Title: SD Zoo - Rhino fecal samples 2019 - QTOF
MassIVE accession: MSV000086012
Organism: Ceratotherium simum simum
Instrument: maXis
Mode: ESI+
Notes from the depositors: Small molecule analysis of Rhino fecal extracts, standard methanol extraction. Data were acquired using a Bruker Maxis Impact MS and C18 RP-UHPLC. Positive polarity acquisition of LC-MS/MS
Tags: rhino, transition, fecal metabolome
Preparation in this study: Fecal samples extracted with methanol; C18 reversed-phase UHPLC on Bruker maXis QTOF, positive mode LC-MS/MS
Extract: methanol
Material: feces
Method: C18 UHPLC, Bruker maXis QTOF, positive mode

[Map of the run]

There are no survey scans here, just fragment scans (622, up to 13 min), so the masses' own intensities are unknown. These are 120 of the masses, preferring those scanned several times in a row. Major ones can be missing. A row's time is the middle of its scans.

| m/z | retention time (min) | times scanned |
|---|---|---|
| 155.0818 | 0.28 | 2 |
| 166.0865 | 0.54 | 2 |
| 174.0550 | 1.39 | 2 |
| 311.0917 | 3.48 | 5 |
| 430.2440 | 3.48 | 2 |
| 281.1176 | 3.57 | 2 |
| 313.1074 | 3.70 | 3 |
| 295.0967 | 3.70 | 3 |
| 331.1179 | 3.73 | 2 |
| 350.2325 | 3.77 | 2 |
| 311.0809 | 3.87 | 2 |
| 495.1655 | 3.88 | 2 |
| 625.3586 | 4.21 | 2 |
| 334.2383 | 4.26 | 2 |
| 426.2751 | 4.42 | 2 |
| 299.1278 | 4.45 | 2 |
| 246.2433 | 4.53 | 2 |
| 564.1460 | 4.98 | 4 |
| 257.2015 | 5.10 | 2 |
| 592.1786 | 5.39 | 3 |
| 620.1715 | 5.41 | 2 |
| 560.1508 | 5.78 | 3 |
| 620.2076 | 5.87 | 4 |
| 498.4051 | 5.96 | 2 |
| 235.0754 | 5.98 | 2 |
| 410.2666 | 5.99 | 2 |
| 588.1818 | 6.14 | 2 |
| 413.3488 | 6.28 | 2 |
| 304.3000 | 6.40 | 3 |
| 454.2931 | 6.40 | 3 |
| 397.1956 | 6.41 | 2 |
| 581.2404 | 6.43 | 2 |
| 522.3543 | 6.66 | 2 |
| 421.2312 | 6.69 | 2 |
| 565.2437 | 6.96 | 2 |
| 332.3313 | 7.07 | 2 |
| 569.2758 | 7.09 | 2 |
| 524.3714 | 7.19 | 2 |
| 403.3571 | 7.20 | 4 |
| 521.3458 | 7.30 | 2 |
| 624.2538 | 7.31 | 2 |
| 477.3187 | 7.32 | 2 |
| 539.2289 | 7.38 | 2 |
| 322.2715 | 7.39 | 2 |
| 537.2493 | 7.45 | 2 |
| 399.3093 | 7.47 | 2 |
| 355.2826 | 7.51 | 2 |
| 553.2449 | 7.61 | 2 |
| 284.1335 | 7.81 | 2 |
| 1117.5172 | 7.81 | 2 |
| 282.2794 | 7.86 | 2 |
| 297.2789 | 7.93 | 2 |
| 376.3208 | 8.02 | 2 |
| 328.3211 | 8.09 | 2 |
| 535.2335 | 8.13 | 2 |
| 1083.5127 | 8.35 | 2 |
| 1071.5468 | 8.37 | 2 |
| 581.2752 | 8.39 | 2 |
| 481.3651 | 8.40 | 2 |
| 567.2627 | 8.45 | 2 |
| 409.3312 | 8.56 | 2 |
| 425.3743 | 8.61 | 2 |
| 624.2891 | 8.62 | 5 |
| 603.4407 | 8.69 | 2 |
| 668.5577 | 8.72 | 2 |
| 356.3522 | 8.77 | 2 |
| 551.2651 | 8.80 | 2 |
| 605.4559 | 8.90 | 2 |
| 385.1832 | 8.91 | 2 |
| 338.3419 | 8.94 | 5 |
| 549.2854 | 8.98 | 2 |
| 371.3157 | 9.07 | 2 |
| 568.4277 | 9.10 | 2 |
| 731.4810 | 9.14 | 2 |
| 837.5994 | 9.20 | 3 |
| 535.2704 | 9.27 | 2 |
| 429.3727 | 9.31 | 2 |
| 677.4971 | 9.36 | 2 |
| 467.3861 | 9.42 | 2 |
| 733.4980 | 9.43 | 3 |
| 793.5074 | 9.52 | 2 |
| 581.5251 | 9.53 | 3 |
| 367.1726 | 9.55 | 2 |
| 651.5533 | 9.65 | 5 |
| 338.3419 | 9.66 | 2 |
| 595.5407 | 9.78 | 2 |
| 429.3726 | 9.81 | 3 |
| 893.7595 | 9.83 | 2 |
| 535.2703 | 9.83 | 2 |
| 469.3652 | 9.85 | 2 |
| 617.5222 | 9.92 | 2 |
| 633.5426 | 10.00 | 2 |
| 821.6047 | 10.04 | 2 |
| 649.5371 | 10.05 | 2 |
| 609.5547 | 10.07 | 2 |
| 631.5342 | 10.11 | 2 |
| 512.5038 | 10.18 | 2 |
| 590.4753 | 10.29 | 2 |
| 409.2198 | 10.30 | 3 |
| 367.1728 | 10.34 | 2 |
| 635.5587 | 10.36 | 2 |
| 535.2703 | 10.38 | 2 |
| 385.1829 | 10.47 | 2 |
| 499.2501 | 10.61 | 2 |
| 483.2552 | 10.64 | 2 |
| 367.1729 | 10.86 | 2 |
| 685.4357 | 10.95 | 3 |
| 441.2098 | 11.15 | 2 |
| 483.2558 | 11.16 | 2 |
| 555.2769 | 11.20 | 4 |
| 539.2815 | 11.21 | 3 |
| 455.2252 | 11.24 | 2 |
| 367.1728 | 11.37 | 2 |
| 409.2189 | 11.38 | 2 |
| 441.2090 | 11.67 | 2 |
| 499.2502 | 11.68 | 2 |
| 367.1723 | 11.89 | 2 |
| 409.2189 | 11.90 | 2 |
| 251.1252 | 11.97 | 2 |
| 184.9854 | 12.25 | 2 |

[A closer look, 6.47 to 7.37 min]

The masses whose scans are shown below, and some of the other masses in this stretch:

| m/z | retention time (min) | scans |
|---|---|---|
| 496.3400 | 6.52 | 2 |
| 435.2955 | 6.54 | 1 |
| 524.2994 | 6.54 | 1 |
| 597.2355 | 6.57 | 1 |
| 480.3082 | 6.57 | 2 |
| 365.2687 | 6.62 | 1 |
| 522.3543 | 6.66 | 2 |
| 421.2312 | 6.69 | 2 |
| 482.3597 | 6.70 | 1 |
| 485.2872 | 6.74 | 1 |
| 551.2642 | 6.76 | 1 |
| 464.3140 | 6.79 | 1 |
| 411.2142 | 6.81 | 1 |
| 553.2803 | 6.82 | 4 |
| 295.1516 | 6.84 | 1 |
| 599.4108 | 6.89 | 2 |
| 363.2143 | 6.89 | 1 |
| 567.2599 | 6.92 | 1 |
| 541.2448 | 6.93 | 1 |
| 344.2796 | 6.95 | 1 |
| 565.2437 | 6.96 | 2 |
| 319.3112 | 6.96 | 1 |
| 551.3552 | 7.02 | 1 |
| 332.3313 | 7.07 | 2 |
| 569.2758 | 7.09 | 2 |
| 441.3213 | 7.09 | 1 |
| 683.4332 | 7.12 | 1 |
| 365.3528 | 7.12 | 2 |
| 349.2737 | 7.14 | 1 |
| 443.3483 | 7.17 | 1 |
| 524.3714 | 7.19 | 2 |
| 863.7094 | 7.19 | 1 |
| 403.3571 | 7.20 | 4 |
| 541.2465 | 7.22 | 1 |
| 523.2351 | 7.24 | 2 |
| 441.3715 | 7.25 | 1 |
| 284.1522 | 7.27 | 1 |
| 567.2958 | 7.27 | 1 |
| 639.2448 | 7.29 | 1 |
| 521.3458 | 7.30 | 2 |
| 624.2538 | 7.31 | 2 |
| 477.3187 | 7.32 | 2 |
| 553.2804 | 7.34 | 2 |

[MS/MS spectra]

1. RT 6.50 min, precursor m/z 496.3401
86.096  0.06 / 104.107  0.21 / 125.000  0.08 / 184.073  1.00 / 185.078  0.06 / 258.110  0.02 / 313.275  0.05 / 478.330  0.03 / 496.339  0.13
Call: [M+H]+ of LPC 16:0, C24H50NO7P (rule-based lipid annotation).
Peak formulas, by exact mass:
- 86.096 C5H12N+
- 104.107 C5H14NO+
- 125.000 C2H6O4P+
- 184.073 C5H15NO4P+
- 313.275 C19H37O3+
- 496.339 precursor

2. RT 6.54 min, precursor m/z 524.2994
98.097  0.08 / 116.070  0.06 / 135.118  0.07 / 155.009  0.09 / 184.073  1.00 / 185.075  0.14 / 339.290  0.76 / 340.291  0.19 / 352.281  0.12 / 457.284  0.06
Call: [M+H]+ of LPS 18:1, C24H46NO9P. Confidence 0.96.
Peak formulas, by exact mass:
- 98.097 C6H12N+
- 116.070 C5H10NO2+
- 184.073 C5H15NO4P+
- 339.290 C21H39O3+

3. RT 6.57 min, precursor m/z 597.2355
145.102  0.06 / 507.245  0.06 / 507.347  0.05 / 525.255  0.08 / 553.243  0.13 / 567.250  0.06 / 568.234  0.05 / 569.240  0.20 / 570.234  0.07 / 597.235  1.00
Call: Neutral losses: CO to 569.240. Low-mass fragments fit 145.102 C11H13+.

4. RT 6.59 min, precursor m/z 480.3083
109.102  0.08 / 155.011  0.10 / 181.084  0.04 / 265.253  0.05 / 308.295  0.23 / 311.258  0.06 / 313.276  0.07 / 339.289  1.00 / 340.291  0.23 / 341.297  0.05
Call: [M+H]+ of LPE 18:1, C23H46NO7P (rule-based lipid annotation).
Peak formulas, by exact mass:
- 109.102 C8H13+
- 155.011 C3H8O5P+
- 265.253 C18H33O+
- 308.295 C20H38NO+
- 311.258 C19H35O3+
- 339.289 C21H39O3+

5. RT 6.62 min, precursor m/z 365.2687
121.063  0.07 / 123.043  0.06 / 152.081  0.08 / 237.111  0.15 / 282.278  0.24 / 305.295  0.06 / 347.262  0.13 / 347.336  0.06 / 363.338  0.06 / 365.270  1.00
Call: Composition C22H37O4+; not identified further. A better scan would help confirm this.

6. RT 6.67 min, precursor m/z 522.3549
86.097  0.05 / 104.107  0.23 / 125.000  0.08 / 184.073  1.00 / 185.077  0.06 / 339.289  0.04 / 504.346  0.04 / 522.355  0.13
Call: Lipid: LPC 18:1 (C26H52NO7P, [M+H]+).
Peak formulas, by exact mass:
- 86.097 C5H12N+
- 104.107 C5H14NO+
- 125.000 C2H6O4P+
- 184.073 C5H15NO4P+
- 339.289 C21H39O3+
- 504.346 C26H51NO6P+
- 522.355 precursor

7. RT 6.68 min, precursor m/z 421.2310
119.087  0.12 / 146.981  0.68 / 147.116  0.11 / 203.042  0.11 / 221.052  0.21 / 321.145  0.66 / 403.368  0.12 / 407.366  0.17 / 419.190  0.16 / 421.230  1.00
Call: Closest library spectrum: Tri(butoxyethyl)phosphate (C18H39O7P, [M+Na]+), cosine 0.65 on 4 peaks; too weak to name it.

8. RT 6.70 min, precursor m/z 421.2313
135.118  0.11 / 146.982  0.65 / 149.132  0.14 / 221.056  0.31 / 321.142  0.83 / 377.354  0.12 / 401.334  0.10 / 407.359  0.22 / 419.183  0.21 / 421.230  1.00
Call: Best ion formula, uncertain: C18H39NaO7P+.

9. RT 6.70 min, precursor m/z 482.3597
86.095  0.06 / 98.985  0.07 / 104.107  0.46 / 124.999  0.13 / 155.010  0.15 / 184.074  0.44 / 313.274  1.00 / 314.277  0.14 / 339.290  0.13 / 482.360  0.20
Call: Tentatively the lipid PC O-16:0 (C24H52NO6P, [M+H]+). Confidence 0.63.
Peak formulas, by exact mass:
- 98.985 H4O4P+
- 104.107 C5H14NO+
- 155.010 C3H8O5P+
- 184.074 C5H15NO4P+
- 313.274 C19H37O3+
- 339.290 C21H39O3+
- 482.360 precursor

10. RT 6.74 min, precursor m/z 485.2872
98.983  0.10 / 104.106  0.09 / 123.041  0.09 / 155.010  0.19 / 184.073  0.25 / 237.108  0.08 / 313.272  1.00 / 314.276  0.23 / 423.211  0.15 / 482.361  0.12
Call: Best ion formula, uncertain: C22H46O9P+. A better scan would help confirm this.

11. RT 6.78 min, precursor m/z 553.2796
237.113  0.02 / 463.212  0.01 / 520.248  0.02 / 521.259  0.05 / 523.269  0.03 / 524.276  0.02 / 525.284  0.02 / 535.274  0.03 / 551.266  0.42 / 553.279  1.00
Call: Best ion formula, uncertain: C30H42NaO8+. A better scan would help confirm this.

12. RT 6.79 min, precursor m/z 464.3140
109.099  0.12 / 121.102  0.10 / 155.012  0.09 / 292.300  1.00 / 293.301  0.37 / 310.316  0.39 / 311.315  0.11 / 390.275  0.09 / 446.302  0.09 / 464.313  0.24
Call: Tentatively the lipid LPE O-18:2 (C23H46NO6P, [M+H]+). A better scan would help confirm this. Confidence 0.69.
Peak formulas, by exact mass:
- 121.102 C9H13+
- 155.012 C3H8O5P+
- 292.300 C20H38N+
- 390.275 C20H41NO4P+
- 446.302 C23H45NO5P+
- 464.313 precursor

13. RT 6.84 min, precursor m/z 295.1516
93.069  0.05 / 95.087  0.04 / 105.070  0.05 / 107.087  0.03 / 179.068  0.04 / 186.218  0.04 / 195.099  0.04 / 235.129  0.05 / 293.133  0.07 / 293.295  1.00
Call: Best ion formula, uncertain: C14H24NaO5+. The call may need more than this one scan. Some main peaks are unassigned, so the spectrum may be mixed.

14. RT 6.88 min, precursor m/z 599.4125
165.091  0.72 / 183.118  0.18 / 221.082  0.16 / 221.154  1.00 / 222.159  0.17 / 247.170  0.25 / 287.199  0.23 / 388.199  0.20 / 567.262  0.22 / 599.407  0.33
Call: No annotation.

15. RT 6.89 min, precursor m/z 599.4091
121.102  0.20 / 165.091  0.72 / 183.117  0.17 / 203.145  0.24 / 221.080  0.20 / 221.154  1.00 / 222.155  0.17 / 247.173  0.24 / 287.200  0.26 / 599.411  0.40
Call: Best ion formula, uncertain: C40H55O4+. Confidence 0.76. Likely class: Prenol lipids.
Peak formulas, by exact mass:
- 121.102 C9H13+
- 165.091 C10H13O2+
- 183.117 C14H15+
- 221.080 C12H13O4+
- 221.154 C14H21O2+
- 287.200 C19H27O2+
- 599.411 precursor

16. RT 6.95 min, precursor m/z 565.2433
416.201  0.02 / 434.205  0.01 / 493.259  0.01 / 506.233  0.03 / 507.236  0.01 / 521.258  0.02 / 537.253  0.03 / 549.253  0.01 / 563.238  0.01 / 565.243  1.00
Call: Best ion formula, uncertain: C33H33N4O5+. A better scan would help confirm this.

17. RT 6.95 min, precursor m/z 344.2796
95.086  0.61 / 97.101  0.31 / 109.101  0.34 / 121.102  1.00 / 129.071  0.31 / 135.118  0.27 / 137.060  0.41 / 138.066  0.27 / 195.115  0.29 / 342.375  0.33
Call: Composition C19H38NO4+; not identified further. Confidence 0.97.
Peak formulas, by exact mass:
- 95.086 C7H11+
- 97.101 C7H13+
- 109.101 C8H13+
- 121.102 C9H13+
- 135.118 C10H15+
- 137.060 C8H9O2+

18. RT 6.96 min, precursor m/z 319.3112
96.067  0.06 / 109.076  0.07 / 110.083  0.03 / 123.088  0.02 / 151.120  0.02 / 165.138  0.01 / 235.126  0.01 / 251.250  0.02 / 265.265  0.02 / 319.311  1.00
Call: Composition C21H39N2+; not identified further. Confidence 0.97.
Peak formulas, by exact mass:
- 109.076 C6H9N2+
- 251.250 C16H31N2+
- 265.265 C17H33N2+
- 319.311 precursor

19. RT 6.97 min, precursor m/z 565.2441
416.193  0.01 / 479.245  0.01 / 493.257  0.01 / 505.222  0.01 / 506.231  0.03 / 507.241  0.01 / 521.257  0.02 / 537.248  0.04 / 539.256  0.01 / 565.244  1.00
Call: Best ion formula, uncertain: C33H33N4O5+.

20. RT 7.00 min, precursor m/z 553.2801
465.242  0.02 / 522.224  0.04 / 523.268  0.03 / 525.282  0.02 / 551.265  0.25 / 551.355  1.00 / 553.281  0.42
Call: Best ion formula, uncertain: C30H42NaO8+. A better scan would help confirm this.

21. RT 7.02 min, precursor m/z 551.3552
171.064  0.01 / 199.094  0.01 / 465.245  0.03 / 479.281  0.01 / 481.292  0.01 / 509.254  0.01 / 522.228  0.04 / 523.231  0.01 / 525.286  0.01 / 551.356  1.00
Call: Likely formula C29H52O8 ([M+Na]+, ion C29H52NaO8+).

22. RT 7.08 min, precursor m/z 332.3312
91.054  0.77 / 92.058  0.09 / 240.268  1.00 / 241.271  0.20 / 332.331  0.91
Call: Benzyl-dimethyl-tetradecylammonium, CCCCCCCCCCCCCC[N+](C)(C)Cc1ccccc1 or a close isomer (C23H42N, [M]+). Confidence 0.97.
Peak formulas, by exact mass:
- 91.054 C7H7+
- 240.268 C16H34N+
- 332.331 precursor

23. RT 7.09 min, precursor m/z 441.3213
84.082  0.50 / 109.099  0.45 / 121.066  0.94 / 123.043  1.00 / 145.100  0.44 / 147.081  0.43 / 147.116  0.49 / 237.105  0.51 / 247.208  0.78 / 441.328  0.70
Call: Low-mass fragments fit 121.066 C8H9O+.

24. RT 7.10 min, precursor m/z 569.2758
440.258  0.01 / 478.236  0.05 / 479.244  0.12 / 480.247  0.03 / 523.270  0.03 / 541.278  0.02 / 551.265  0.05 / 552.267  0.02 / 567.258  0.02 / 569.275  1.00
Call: Best ion formula, uncertain: C33H37N4O5+. A better scan would help confirm this. Confidence 0.77.
Peak formulas, by exact mass:
- 479.244 C30H31N4O2+
- 523.270 C32H35N4O3+
- 551.265 C33H35N4O4+
- 569.275 precursor

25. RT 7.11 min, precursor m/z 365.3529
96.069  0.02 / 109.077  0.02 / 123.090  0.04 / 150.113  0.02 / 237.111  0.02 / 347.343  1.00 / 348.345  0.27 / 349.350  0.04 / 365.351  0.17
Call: Formula candidates: C23H45N2O+, score 0.91. The first would be C23H44N2O as [M+H]+. Neutral losses: H2O to 347.343.

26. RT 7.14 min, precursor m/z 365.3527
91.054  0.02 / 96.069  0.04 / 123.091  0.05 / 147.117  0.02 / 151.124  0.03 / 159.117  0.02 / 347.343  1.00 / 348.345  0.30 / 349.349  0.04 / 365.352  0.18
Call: Likely formula C23H44N2O ([M+H]+, ion C23H45N2O+). Confidence 0.83.
Peak formulas, by exact mass:
- 123.091 C7H11N2+
- 347.343 C23H43N2+
- 365.352 precursor

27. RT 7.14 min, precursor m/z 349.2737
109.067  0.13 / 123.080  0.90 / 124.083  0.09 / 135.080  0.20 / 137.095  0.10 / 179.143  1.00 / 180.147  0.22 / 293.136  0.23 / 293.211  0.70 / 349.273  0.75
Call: Formula candidates: C22H37O3+, score 0.79. Under C22H37O3+: fragment formulas: 293.211 C18H29O3+, 179.143 C12H19O+, 135.080 C9H11O+, 123.080 C8H11O+. Neutral losses: C4H8 to 293.211.

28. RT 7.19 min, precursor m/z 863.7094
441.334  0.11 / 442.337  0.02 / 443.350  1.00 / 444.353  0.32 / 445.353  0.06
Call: Composition C54H96NaO6+; not identified further. Confidence 0.99. Likely class: Steroids and steroid derivatives.
Peak formulas, by exact mass:
- 441.334 C27H46NaO3+
- 443.350 C27H48NaO3+

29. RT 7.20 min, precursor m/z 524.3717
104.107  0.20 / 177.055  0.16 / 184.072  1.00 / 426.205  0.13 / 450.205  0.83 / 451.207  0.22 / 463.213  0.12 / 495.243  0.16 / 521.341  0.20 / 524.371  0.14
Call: Lipid: LPC 18:0 (C26H54NO7P, [M+H]+).
Peak formulas, by exact mass:
- 104.107 C5H14NO+
- 177.055 C10H9O3+
- 524.371 precursor

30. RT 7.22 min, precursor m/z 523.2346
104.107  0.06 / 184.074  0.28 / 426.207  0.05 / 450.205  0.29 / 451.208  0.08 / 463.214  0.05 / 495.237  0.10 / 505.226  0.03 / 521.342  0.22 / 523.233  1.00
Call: Neutral losses: H2O to 505.226, C2H4O2 to 463.214. Low-mass fragments fit 104.107 C5H14NO+. Possible markers: 104.107 (choline).

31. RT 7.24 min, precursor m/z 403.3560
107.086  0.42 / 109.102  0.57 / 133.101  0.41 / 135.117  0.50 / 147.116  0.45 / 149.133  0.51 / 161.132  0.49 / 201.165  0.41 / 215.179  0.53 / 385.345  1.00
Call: Composition C27H47O2+; not identified further. Confidence 1.00. Likely class: Steroids and steroid derivatives.
Peak formulas, by exact mass:
- 107.086 C8H11+
- 109.102 C8H13+
- 133.101 C10H13+
- 135.117 C10H15+
- 147.116 C11H15+
- 149.133 C11H17+
- 161.132 C12H17+
- 201.165 C15H21+
- 215.179 C16H23+
- 385.345 C27H45O+
Candidates for C27H46O2 [M+H]+, with the chance of each:
- 26-hydroxycholesterol, CC(CO)CCCC(C)C1CCC2C3CC=C4CC(O)CCC4(C)C3CCC12C, p=0.21
- 25-Hydroxycholesterol, CC(CCCC(C)(C)O)C1CCC2C3CC=C4CC(O)CCC4(C)C3CCC12C, p=0.03
- something else, p=0.76

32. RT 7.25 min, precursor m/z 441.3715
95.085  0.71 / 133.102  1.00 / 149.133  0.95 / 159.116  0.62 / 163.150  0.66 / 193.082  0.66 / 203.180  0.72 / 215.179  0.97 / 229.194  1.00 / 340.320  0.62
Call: Composition C30H49O2+; not identified further. A better scan would help confirm this.

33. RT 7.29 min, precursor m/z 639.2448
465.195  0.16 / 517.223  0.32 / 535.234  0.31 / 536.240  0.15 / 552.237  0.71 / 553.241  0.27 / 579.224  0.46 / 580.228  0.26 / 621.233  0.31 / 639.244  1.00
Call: Likely formula C35H34N4O8 ([M+H]+, ion C35H35N4O8+). Confidence 0.96. Likely class: Tetrapyrroles and derivatives.
Peak formulas, by exact mass:
- 579.224 C33H31N4O6+
- 621.233 C35H33N4O7+
- 639.244 precursor

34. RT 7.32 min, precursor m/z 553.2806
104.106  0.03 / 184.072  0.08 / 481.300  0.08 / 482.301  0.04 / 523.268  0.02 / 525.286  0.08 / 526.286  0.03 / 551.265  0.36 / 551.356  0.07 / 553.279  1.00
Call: Neutral losses: CO to 525.286.

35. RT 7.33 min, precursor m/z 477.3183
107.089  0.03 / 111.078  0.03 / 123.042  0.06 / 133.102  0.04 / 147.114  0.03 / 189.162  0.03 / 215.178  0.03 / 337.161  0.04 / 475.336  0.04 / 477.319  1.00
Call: Best ion formula, uncertain: C26H46NaO6+. Confidence 0.59.
Peak formulas, by exact mass:
- 111.078 C5H12NaO+
- 133.102 C10H13+
- 337.161 C16H26NaO6+
- 477.319 precursor

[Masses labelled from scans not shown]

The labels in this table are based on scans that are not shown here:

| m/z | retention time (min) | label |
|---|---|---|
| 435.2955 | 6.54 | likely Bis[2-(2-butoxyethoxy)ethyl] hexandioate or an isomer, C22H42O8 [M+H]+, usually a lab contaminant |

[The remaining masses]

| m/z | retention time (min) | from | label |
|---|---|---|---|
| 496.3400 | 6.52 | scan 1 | LPC 16:0, C24H50NO7P [M+H]+ |
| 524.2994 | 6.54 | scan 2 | LPS 18:1, C24H46NO9P [M+H]+ |
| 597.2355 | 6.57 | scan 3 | unassigned |
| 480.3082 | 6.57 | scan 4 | LPE 18:1, C23H46NO7P [M+H]+ |
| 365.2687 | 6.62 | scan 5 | probably C22H37O4+ |
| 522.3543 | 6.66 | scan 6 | LPC 18:1, C26H52NO7P [M+H]+ |
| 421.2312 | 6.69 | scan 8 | tentatively C18H39NaO7P+ |
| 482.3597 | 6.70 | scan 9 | tentatively PC O-16:0, C24H52NO6P [M+H]+ |
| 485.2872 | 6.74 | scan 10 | tentatively C22H46O9P+ |
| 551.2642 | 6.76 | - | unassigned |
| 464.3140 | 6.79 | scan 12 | tentatively LPE O-18:2, C23H46NO6P [M+H]+ |
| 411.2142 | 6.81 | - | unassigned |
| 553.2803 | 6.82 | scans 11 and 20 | tentatively C30H42NaO8+ |
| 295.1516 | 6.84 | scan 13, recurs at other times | tentatively C14H24NaO5+ (the spectrum may be mixed) (perhaps background, or a peak's tail) |
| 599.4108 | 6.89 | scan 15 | tentatively C40H55O4+ |
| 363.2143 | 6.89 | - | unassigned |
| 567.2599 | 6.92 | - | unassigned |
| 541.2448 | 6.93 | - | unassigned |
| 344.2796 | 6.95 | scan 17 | C19H38NO4+ |
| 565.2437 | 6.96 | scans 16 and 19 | tentatively C33H33N4O5+ |
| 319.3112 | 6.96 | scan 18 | C21H39N2+ |
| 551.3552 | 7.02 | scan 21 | probably C29H52O8 [M+Na]+ |
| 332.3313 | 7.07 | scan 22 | Benzyl-dimethyl-tetradecylammonium or an isomer, C23H42N [M]+, usually a lab contaminant |
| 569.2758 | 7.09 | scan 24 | tentatively C33H37N4O5+ |
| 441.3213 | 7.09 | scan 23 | unassigned |
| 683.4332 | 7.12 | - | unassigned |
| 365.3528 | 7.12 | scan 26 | probably C23H44N2O [M+H]+ |
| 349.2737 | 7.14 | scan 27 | unassigned |
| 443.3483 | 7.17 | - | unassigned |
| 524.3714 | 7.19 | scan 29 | LPC 18:0, C26H54NO7P [M+H]+ |
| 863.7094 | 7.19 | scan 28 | C54H96NaO6+ |
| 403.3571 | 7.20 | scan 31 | C27H47O2+ |
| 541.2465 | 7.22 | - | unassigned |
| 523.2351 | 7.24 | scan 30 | unassigned |
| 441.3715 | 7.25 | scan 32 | probably C30H49O2+ |
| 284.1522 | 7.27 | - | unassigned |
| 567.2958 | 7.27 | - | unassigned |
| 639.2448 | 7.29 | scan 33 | probably C35H34N4O8 [M+H]+ |
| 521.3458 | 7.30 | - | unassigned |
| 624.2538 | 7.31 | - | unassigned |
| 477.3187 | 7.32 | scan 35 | tentatively C26H46NaO6+ |
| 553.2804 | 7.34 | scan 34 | unassigned |